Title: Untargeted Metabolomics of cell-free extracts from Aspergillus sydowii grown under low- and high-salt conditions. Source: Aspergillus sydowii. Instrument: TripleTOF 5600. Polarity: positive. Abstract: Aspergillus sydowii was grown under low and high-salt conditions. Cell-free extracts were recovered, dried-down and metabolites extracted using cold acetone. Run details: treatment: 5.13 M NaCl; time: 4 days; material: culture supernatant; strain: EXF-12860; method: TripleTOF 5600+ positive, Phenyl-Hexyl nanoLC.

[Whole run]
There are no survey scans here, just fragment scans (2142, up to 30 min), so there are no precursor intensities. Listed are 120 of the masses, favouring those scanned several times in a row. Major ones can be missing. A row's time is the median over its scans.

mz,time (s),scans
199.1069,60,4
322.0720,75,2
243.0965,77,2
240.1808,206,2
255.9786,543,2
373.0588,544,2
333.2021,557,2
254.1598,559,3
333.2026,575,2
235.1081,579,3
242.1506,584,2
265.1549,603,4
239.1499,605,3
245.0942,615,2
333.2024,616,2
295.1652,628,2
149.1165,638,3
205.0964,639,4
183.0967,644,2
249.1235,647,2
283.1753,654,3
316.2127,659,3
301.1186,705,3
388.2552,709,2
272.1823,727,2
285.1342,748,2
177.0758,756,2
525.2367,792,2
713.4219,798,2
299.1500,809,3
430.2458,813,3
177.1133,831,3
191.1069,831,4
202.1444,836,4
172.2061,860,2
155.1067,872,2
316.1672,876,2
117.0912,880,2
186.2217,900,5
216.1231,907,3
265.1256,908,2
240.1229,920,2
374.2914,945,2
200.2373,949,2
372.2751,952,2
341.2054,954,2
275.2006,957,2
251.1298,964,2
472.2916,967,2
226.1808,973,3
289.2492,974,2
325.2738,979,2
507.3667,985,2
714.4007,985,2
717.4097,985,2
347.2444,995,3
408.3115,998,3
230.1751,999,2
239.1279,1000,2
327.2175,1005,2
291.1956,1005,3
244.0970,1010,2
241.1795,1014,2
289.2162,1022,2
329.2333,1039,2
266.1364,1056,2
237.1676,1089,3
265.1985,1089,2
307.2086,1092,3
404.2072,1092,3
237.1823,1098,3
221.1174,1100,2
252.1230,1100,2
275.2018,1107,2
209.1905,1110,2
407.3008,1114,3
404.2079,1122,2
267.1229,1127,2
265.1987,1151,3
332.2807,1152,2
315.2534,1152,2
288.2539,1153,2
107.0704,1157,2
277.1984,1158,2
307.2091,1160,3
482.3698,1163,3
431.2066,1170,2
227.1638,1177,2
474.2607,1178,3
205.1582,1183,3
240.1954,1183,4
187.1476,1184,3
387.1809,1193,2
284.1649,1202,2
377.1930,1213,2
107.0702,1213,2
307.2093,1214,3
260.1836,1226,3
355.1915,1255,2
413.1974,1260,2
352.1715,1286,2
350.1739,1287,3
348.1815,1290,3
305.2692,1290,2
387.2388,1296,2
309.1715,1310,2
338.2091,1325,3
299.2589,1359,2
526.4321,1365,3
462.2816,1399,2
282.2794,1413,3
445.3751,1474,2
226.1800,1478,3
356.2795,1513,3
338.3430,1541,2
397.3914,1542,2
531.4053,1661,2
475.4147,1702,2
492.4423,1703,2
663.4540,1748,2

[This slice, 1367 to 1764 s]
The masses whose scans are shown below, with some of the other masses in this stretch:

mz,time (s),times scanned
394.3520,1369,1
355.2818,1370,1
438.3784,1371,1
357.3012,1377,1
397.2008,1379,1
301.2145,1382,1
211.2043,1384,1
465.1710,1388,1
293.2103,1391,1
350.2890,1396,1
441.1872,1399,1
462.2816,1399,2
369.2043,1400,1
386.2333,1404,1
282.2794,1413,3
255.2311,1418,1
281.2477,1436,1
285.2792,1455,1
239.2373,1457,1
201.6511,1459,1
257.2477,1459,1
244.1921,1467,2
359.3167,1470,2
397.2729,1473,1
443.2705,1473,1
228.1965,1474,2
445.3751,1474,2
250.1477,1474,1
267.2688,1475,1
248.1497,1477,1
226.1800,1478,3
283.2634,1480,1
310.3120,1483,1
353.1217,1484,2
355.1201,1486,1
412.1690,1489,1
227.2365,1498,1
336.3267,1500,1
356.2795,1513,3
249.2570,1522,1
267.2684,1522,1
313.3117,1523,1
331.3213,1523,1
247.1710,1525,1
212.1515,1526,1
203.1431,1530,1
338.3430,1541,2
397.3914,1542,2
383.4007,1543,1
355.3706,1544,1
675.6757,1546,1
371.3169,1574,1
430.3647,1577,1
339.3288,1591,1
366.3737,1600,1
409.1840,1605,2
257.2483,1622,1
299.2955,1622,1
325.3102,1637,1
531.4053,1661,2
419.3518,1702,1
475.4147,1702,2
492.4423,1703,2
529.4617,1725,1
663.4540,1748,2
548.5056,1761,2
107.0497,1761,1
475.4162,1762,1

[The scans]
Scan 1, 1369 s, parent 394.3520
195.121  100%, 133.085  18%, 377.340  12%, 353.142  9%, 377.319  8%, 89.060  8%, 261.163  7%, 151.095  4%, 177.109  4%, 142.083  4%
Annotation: Ion formula probably C21H48NO5+. This scan alone may not settle the call.

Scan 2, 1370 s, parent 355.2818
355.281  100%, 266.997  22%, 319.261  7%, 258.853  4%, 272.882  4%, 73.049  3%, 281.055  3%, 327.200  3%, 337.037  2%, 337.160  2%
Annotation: Reads as siloxane background ion. This scan alone may not settle the call.

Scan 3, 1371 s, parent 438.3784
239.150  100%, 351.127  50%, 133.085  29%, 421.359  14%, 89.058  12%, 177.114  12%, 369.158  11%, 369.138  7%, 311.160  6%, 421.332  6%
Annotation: Ion formula probably C23H52NO6+. This ion alone may not settle the call.

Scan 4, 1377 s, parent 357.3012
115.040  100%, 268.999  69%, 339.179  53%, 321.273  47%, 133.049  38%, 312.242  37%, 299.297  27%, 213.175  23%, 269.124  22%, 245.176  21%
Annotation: Assigned ions: 299.297 C19H39O2+, 245.176 C13H25O4+, 133.049 C5H9O4+, 115.040 C5H7O3+. Ion formula probably C21H41O4+.

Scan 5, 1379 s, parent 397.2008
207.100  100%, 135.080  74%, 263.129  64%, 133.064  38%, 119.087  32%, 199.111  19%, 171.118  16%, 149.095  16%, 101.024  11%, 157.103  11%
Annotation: Low-mass fragments fit 171.118 C13H15+, 119.087 C9H11+, 101.024 C4H5O3+.

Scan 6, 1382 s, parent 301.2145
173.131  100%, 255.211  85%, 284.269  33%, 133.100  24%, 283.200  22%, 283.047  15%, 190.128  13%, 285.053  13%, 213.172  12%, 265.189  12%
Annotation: Ion formula probably C20H29O2+. This scan alone may not settle the call.

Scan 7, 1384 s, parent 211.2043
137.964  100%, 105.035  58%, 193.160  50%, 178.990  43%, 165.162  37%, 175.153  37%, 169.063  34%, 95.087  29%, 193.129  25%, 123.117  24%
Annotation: Mass differences fit C2H6O to 165.162. Ion formula probably C14H27O+. This spectrum alone may not be enough to confirm it.

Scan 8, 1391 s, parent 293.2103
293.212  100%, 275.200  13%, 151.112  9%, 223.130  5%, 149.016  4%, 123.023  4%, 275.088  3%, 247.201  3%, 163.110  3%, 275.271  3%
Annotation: Mass differences fit H2O to 275.200. Fragment formulas: 275.200 C18H27O2+, 151.112 C10H15O+. Ion formula probably C18H29O3+.

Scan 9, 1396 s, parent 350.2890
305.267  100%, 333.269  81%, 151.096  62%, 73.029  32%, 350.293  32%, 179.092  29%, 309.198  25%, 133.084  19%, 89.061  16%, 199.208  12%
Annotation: Mass differences fit CH3NO to 305.267. Low-mass fragments fit 89.061 C4H9O2+, 73.029 C3H5O2+. Possible markers: 89.061 (polyethylene glycol unit).

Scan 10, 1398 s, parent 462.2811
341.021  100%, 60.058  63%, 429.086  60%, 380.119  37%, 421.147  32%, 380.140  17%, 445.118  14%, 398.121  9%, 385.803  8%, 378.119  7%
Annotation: Reads as siloxane background ion.

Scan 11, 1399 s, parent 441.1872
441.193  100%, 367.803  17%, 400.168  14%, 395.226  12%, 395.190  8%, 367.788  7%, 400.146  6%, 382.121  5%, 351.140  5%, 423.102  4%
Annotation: No annotation.

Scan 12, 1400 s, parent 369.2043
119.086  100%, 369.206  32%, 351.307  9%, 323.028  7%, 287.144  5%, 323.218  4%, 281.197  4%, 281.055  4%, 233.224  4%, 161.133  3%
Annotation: Ion formula probably C23H29O4+. This scan alone may not settle the call.

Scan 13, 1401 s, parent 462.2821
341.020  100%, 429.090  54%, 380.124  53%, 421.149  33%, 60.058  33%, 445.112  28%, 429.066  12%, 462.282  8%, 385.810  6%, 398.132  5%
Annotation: Reads as siloxane background ion.

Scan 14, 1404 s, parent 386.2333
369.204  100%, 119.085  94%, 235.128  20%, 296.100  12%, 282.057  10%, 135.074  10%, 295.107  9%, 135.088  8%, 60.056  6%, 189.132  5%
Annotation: Ion formula probably C23H32NO4+. This ion alone may not settle the call.

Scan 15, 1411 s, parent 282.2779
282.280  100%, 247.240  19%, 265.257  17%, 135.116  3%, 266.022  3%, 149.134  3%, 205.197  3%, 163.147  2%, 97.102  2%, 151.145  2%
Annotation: Mass differences fit H2O + NH3 to 247.240. Ion formula probably C18H36NO+. This scan alone may not settle the call.

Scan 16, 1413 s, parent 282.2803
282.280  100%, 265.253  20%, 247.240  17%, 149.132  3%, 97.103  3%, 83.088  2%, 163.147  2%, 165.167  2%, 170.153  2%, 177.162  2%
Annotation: Mass differences fit NH3 to 265.253. Composition C18H36NO+; not identified further. This scan alone may not settle the call.

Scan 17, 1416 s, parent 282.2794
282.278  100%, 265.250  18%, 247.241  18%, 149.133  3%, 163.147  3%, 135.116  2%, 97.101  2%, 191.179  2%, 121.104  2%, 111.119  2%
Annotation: Mass differences fit H2O + NH3 to 247.241. Composition C18H36NO+; not identified further. This scan alone may not settle the call.

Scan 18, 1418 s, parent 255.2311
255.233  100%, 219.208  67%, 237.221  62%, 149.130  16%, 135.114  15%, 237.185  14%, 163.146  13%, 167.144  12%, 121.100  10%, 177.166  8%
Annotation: Mass differences fit H2O to 237.221. Assigned ions: 237.221 C16H29O+, 167.144 C11H19O+, 121.100 C9H13+. Composition C16H31O2+; not identified further.

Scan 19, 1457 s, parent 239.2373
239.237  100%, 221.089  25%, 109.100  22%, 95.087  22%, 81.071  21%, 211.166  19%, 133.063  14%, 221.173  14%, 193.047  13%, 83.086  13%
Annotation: Assigned ions: 95.087 C7H11+, 83.086 C6H11+. Composition C16H31O+; not identified further.

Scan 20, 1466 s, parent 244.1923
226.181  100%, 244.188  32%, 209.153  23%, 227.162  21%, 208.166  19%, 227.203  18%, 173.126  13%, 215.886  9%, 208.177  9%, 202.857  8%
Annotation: Mass differences fit H2O to 226.181. Peaks explained: 226.181 C13H24NO2+, 209.153 C13H21O2+. Ion C13H26NO3+, likely [M+H]+ of C13H25NO3; structure open.

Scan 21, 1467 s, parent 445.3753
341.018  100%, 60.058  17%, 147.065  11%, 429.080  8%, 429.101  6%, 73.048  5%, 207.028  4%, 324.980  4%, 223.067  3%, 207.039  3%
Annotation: Reads as siloxane background ion. This scan alone may not settle the call.

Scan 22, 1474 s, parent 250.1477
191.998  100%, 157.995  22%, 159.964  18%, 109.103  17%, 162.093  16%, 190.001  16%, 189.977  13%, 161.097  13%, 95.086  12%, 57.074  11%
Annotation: Not annotated.

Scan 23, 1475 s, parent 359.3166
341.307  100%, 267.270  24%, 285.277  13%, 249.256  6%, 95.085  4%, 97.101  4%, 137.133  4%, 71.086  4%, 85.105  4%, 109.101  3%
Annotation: Mass differences fit H2O to 341.307. Probably MG 18:0, C21H42O4, as [M+H]+.

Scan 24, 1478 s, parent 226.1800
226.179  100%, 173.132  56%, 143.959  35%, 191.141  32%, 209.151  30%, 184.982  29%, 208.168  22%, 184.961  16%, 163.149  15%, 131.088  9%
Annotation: Mass differences fit H2O to 208.168. Composition C13H24NO2+; not identified further. This scan alone may not settle the call.

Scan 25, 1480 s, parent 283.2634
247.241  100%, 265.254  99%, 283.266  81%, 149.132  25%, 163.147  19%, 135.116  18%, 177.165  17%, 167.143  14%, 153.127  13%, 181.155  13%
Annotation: Peaks explained: 265.254 C18H33O+, 247.241 C18H31+, 149.132 C11H17+, 135.116 C10H15+. Composition C18H35O2+; not identified further. Class: Fatty Acyls.

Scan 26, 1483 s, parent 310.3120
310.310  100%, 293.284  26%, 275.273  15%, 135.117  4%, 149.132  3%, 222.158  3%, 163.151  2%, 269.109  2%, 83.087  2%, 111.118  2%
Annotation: Composition C20H40NO+; not identified further.

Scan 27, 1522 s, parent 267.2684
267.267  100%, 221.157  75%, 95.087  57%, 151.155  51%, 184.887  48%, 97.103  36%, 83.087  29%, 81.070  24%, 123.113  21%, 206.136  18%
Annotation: Low-mass fragments fit 97.103 C7H13+, 81.070 C6H9+.

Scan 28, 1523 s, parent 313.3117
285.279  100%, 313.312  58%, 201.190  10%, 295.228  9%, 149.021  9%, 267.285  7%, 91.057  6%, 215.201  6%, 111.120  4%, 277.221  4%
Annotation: Mass differences fit C2H4 to 285.279. Ion formula probably C20H41O2+. This scan alone may not settle the call.
Chance of each structure for C20H40O2 [M+H]+: ethyl stearate, CCCCCCCCCCCCCCCCCC(=O)OCC, p=14%; something else, p=86%

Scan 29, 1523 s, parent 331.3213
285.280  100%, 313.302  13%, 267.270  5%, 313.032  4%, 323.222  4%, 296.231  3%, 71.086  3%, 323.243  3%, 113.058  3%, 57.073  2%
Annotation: Mass differences fit C2H6O to 285.280. Ion formula probably C20H43O3+. This ion alone may not settle the call.

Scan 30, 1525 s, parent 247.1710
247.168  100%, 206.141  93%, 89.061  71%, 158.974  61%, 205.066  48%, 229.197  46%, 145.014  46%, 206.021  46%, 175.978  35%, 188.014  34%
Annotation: Low-mass fragments fit 89.061 C4H9O2+. Possible markers: 89.061 (polyethylene glycol unit).

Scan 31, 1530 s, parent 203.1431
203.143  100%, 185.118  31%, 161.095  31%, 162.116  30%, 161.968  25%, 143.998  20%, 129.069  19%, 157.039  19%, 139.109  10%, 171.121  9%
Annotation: Mass differences fit C3H6 to 161.095. Ion formula probably C14H19O+.

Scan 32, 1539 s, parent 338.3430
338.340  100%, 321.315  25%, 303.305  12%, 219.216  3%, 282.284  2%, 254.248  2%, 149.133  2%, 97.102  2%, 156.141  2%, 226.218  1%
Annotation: Composition C22H44NO+; not identified further. Class: Fatty Acyls.

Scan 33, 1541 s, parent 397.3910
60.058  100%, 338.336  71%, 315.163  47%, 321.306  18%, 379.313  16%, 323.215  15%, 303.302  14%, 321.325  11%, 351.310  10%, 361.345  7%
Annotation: Ion formula probably C23H49N4O+.

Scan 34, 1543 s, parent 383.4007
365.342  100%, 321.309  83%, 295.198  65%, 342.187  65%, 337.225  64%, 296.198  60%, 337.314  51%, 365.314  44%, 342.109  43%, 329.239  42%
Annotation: Ion formula probably C24H51N2O+. This scan alone may not settle the call. Much of the strong signal is not assigned to this ion.

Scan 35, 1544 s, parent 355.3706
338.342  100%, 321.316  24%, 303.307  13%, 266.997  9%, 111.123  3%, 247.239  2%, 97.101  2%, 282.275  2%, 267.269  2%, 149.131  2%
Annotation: Ion formula probably C22H47N2O+. This ion alone may not settle the call.

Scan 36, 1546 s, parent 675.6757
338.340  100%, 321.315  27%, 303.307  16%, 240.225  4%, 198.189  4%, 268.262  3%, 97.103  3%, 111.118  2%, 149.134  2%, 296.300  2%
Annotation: Composition C44H87N2O2+; not identified further.

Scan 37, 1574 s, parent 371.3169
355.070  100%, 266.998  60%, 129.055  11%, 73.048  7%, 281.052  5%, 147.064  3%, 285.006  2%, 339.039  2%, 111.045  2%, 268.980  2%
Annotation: Composition C22H43O4+; not identified further. This ion alone may not settle the call. Much of the strong signal is not assigned to this ion.

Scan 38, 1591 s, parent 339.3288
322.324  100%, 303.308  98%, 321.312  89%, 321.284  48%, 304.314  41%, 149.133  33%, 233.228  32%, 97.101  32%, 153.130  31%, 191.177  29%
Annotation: Mass differences fit 2 H2O to 303.308. Ion formula probably C22H43O2+.

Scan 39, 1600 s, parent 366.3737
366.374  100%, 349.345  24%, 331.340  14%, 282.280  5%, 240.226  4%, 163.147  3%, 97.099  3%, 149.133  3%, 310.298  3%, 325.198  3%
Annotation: Mass differences fit NH3 to 349.345. A weak lead: FA 24:1 amide, C24H47NO, [M+H]+.

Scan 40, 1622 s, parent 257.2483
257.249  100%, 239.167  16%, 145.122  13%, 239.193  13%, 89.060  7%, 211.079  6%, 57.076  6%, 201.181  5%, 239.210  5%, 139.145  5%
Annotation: Ion formula probably C16H33O2+.

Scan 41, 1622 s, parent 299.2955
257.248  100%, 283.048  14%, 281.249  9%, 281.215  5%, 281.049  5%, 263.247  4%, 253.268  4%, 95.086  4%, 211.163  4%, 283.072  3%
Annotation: Mass differences fit C3H6 to 257.248. Tentatively Isopropyl palmitate, CCCCCCCCCCCCCCCC(=O)OC(C)C or a related isomer (C19H38O2, [M+H]+). Class: Fatty Acyls.

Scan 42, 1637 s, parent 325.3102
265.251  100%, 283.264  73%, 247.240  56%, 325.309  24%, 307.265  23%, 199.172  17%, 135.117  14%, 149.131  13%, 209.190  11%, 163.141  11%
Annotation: Mass differences fit C3H6 to 283.264. Composition C21H41O2+; not identified further. This scan alone may not settle the call.

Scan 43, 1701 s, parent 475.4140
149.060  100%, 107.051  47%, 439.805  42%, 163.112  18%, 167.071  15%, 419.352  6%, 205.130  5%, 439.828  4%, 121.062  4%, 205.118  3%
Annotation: Tentatively octadecyl 3-(3-tert-butyl-4-hydroxyphenyl)propanoate, CCCCCCCCCCCCCCCCCCOC(=O)CCc1ccc(O)c(C(C)(C)C)c1 or a related isomer (C31H54O3, [M+H]+). Class: Fatty Acyls.
Chance of each structure for C31H54O3 [M+H]+: octadecyl 3-(3-tert-butyl-4-hydroxyphenyl)propanoate, CCCCCCCCCCCCCCCCCCOC(=O)CCc1ccc(O)c(C(C)(C)C)c1, p=42%; tetradecyl 3-(3,5-ditert-butyl-4-hydroxyphenyl)propanoate, CCCCCCCCCCCCCCOC(=O)CCc1cc(C(C)(C)C)c(O)c(C(C)(C)C)c1, p=4%; something else, p=54%

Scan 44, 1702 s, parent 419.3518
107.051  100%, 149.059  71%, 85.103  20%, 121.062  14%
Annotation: Composition C27H47O3+; not identified further. This scan alone may not settle the call. Much of the strong signal is not assigned to this ion.

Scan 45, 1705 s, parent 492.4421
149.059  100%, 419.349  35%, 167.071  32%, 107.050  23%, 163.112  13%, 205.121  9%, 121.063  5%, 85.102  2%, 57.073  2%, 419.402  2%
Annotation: Appears at about the same time as scan 43, and the two masses fit one molecule, C31H54O3, as [M+H]+ there and [M+NH4]+ here. That would make the ion C31H58NO3+.

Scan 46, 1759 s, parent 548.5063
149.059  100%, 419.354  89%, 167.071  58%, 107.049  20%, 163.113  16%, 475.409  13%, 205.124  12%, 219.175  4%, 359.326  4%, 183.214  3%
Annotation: Likely Irganox 1076, CCCCCCCCCCCCCCCCCCOC(=O)CCc1cc(C(C)(C)C)c(O)c(C(C)(C)C)c1 or a close isomer (C35H62O3, [M+NH4]+). Class: Fatty Acyls.

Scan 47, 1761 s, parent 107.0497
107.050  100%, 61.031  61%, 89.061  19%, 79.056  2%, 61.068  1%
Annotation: Ion formula probably C7H7O+. Possibly formed in the source.

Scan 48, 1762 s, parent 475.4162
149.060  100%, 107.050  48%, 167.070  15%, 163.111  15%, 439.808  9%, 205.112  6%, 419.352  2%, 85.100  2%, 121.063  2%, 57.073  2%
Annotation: Tentatively octadecyl 3-(3-tert-butyl-4-hydroxyphenyl)propanoate, CCCCCCCCCCCCCCCCCCOC(=O)CCc1ccc(O)c(C(C)(C)C)c1 or a related isomer (C31H54O3, [M+H]+). Class: Fatty Acyls.
Chance of each structure for C31H54O3 [M+H]+: octadecyl 3-(3-tert-butyl-4-hydroxyphenyl)propanoate, CCCCCCCCCCCCCCCCCCOC(=O)CCc1ccc(O)c(C(C)(C)C)c1, p=41%; tetradecyl 3-(3,5-ditert-butyl-4-hydroxyphenyl)propanoate, CCCCCCCCCCCCCCOC(=O)CCc1cc(C(C)(C)C)c(O)c(C(C)(C)C)c1, p=4%; something else, p=55%

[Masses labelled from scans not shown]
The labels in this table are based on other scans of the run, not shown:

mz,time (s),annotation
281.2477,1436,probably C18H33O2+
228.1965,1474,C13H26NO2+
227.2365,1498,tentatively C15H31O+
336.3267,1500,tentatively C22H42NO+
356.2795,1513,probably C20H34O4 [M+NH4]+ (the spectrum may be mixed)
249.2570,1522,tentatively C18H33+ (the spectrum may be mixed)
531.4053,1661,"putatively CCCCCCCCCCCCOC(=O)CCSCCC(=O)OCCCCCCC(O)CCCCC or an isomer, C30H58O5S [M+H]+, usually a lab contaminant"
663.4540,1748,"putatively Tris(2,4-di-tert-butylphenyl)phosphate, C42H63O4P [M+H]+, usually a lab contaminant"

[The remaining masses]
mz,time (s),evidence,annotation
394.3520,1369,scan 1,tentatively C21H48NO5+
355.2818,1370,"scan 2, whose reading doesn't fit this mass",unknown
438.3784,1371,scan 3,tentatively C23H52NO6+
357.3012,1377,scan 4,tentatively C21H41O4+
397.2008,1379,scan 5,unknown
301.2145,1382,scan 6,tentatively C20H29O2+
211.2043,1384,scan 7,tentatively C14H27O+
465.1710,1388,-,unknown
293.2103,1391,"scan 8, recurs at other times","tentatively C18H29O3+ (perhaps background, or a peak's tail)"
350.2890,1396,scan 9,unknown
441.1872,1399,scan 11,unknown
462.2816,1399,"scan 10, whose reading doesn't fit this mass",unknown
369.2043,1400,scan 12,tentatively C23H29O4+
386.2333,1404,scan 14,tentatively C23H32NO4+
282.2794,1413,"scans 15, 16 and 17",tentatively C18H36NO+
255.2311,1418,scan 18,probably C16H31O2+
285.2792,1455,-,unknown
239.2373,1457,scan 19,probably C16H31O+
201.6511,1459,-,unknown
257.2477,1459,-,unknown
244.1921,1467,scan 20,probably C13H25NO3 [M+H]+
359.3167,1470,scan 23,"likely MG 18:0, C21H42O4 [M+H]+"
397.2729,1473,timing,probably [M+K]+ of the molecule that gives 359.3167 (likely MG 18:0)
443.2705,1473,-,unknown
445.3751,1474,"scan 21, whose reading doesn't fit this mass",unknown
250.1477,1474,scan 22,unknown
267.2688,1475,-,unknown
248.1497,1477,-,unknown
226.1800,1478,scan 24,probably C13H24NO2+
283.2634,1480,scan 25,C18H35O2+
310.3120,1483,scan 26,C20H40NO+
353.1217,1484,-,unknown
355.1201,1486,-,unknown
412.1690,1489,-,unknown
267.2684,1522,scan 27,unknown
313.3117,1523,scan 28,tentatively C20H41O2+
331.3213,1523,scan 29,tentatively C20H43O3+
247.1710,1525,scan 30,unknown
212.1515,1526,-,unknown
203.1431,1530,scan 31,tentatively C14H19O+
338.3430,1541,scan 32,C22H44NO+
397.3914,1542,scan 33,tentatively C23H49N4O+
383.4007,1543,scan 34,tentatively C24H51N2O+ (the spectrum may be mixed)
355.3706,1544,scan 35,tentatively C22H47N2O+
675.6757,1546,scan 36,C44H87N2O2+
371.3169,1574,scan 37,probably C22H43O4+ (the spectrum may be mixed)
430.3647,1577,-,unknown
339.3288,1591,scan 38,tentatively C22H43O2+
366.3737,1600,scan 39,"tentatively FA 24:1 amide, C24H47NO [M+H]+, usually a lab contaminant"
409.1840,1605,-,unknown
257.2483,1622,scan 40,tentatively C16H33O2+
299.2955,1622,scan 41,"tentatively Isopropyl palmitate or an isomer, C19H38O2 [M+H]+, usually a lab contaminant"
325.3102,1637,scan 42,probably C21H41O2+
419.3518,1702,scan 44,probably C27H47O3+ (the spectrum may be mixed)
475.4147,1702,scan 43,"tentatively octadecyl 3-(3-tert-butyl-4-hydroxyphenyl)propanoate or an isomer, C31H54O3 [M+H]+, usually a lab contaminant"
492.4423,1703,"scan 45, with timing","probably [M+NH4]+ of the molecule that gives 475.4147 (C31H54O3), usually a lab contaminant"
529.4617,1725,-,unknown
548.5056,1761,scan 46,"likely Irganox 1076 or an isomer, C35H62O3 [M+NH4]+, usually a lab contaminant"
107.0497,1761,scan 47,tentatively C7H7O+
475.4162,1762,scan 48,"tentatively octadecyl 3-(3-tert-butyl-4-hydroxyphenyl)propanoate or an isomer, C31H54O3 [M+H]+, usually a lab contaminant"

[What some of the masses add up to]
- At 1470 s, 2 masses probably come from one molecule, likely MG 18:0 (C21H42O4): 359.3167 [M+H]+ and 397.2729 [M+K]+.
- At 1702 s, 2 masses probably come from one molecule, tentatively octadecyl 3-(3-tert-butyl-4-hydroxyphenyl)propanoate or an isomer (C31H54O3), usually a lab contaminant: 475.4147 [M+H]+ and 492.4423 [M+NH4]+.